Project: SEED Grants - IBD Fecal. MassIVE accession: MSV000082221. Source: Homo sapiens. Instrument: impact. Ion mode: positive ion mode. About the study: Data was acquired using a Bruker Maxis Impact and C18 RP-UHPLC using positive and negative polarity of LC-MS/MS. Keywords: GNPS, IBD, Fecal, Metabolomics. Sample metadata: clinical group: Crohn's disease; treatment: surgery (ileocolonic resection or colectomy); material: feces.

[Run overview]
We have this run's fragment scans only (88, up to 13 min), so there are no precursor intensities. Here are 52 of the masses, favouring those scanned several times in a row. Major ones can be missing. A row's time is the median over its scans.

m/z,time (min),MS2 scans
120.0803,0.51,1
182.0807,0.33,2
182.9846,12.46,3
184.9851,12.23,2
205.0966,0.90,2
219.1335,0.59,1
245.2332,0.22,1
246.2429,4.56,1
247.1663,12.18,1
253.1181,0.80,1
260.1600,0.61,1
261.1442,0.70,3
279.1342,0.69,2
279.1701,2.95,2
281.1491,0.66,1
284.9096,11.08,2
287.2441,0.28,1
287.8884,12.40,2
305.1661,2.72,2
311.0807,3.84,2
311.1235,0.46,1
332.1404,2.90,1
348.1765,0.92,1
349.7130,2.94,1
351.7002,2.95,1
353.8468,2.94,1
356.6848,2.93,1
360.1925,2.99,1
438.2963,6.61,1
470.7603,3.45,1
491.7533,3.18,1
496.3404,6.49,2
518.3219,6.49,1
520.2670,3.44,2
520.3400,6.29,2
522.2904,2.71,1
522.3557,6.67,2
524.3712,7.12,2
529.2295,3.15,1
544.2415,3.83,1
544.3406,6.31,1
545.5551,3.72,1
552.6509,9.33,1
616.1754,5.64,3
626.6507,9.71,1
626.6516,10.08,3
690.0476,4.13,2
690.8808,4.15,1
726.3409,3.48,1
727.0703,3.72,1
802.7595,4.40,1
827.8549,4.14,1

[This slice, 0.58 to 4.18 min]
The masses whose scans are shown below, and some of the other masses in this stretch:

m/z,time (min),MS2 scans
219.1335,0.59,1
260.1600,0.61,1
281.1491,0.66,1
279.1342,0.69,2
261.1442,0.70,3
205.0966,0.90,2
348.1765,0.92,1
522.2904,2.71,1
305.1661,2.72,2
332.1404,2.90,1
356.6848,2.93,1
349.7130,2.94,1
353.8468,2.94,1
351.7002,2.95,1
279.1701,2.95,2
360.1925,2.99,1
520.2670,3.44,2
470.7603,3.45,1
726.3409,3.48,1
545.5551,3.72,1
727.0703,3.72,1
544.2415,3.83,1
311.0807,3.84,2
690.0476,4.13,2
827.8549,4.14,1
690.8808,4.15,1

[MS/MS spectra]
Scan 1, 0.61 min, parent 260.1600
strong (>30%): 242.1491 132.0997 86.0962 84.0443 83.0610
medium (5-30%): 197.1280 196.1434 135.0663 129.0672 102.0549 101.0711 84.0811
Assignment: [M+H]+ of C11H21N3O4; a weak lead is Gln-Leu, CC(C)CC(NC(=O)C(N)CCC(N)=O)C(=O)O or something close to it. Likely class: Carboxylic acids and derivatives.
Fragment ions:
83.0610 = C4H7N2+
84.0443 = C4H6NO+
84.0811 = C5H10N+
86.0962 = C5H12N+
101.0711 = C4H9N2O+
102.0549 = C4H8NO2+
196.1434 = C10H18N3O+
197.1280 = C10H17N2O2+
242.1491 = C11H20N3O3+

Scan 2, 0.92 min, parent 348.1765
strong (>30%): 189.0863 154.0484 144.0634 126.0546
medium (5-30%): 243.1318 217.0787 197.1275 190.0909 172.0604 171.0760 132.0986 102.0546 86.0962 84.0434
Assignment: Likely formula C14H25N3O7 ([M+H]+, ion C14H26N3O7+).
Fragment ions:
84.0434 = C4H6NO+
86.0962 = C5H12N+
102.0546 = C4H8NO2+
126.0546 = C6H8NO2+
171.0760 = C7H11N2O3+
172.0604 = C7H10NO4+
189.0863 = C7H13N2O4+
197.1275 = C10H17N2O2+
Candidates for C14H25N3O7 [M+H]+, with the chance of each:
24% Ser-Glu-Leu, CC(C)CC(NC(=O)C(CCC(=O)O)NC(=O)C(N)CO)C(=O)O
7% Ser-Glu-Ile, CCC(C)C(NC(=O)C(CCC(=O)O)NC(=O)C(N)CO)C(=O)O
69% something else

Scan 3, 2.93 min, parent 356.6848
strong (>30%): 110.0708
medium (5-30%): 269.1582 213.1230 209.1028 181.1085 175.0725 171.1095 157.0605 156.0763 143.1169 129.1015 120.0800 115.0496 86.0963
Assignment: By mass alone: 156.0763 C6H10N3O2+, 120.0800 C8H10N+, 115.0496 C4H7N2O2+, 110.0708 C5H8N3+, 86.0963 C5H12N+. Commonly read as 110.0708 (histidine immonium), though other structures fit.

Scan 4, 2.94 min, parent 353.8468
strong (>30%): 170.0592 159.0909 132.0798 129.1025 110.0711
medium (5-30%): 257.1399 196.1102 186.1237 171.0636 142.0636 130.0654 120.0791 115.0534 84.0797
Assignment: By mass alone: 132.0798 C9H10N+, 130.0654 C9H8N+, 129.1025 C6H13N2O+, 115.0534 C9H7+, 110.0711 C5H8N3+. Commonly read as 130.0654 (indole methylene), 110.0711 (histidine immonium), though other structures fit.

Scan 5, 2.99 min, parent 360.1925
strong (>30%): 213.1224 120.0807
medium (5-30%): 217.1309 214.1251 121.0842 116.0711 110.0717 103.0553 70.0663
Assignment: Likely Phe-Pro-Pro, NC(Cc1ccccc1)C(=O)N1CCCC1C(=O)N1CCCC1C(=O)O or a close isomer (C19H25N3O4, [M+H]+). Likely class: Polypeptides.
Fragment ions:
110.0717 = C5H8N3+
116.0711 = C5H10NO2+
120.0807 = C8H10N+
213.1224 = C10H17N2O3+

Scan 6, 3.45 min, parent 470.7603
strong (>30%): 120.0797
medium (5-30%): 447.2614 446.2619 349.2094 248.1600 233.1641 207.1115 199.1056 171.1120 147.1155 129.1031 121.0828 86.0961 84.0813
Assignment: By mass alone: 86.0961 C5H12N+, 84.0813 C5H10N+.

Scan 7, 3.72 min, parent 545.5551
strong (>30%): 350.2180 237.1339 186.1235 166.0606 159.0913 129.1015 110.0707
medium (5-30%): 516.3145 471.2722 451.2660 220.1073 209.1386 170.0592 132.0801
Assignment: By mass alone: 159.0913 C10H11N2+, 132.0801 C9H10N+, 110.0707 C5H8N3+. Commonly read as 159.0913 (tryptophan immonium), 110.0707 (histidine immonium), though other structures fit.

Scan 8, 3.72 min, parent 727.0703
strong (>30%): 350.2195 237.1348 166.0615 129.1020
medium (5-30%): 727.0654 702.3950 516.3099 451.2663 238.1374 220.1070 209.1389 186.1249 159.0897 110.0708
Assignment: By mass alone: 129.1020 C6H13N2O+, 110.0708 C5H8N3+.

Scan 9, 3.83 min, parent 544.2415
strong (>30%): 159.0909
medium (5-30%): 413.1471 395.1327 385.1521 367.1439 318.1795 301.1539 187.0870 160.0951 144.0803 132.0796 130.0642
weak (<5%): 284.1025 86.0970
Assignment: Likely formula C26H33N5O8 ([M+H]+, ion C26H34N5O8+).
Fragment ions:
86.0970 = C5H12N+
130.0642 = C9H8N+
144.0803 = C10H10N+
159.0909 = C10H11N2+
187.0870 = C11H11N2O+
284.1025 = C15H14N3O3+
301.1539 = C17H21N2O3+
318.1795 = C17H24N3O3+
367.1439 = C24H19N2O2+
395.1327 = C20H19N4O5+

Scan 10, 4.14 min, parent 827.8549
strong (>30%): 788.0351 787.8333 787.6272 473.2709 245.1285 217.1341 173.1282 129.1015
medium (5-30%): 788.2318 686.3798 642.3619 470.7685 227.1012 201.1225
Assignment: Unassigned.

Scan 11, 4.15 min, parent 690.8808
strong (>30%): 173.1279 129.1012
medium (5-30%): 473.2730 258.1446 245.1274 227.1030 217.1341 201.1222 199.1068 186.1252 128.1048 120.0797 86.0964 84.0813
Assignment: By mass alone: 86.0964 C5H12N+, 84.0813 C5H10N+. Commonly read as 86.0964 (leucine or isoleucine immonium), though other structures fit.

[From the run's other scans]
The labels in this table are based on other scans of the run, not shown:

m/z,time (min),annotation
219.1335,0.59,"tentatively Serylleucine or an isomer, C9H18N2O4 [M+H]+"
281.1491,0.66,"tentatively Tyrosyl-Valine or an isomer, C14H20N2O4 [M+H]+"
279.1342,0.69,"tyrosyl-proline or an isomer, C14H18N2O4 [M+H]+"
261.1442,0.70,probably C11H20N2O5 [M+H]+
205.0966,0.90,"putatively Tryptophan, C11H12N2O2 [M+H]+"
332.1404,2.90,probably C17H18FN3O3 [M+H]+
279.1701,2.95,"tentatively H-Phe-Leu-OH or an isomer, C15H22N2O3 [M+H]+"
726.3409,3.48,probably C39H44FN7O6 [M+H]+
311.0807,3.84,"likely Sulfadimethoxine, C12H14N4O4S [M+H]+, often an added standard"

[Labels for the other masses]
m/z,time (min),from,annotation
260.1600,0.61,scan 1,"tentatively Gln-Leu or an isomer, C11H21N3O4 [M+H]+"
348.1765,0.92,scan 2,probably C14H25N3O7 [M+H]+
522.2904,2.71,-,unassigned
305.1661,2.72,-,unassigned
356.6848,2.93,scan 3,unassigned
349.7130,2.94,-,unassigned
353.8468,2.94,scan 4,unassigned
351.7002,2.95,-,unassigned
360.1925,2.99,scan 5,"likely Phe-Pro-Pro or an isomer, C19H25N3O4 [M+H]+"
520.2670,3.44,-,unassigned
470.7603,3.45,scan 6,unassigned
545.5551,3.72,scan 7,unassigned
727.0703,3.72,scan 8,unassigned
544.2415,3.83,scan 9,probably C26H33N5O8 [M+H]+
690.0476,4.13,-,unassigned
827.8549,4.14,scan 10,unassigned
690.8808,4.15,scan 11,unassigned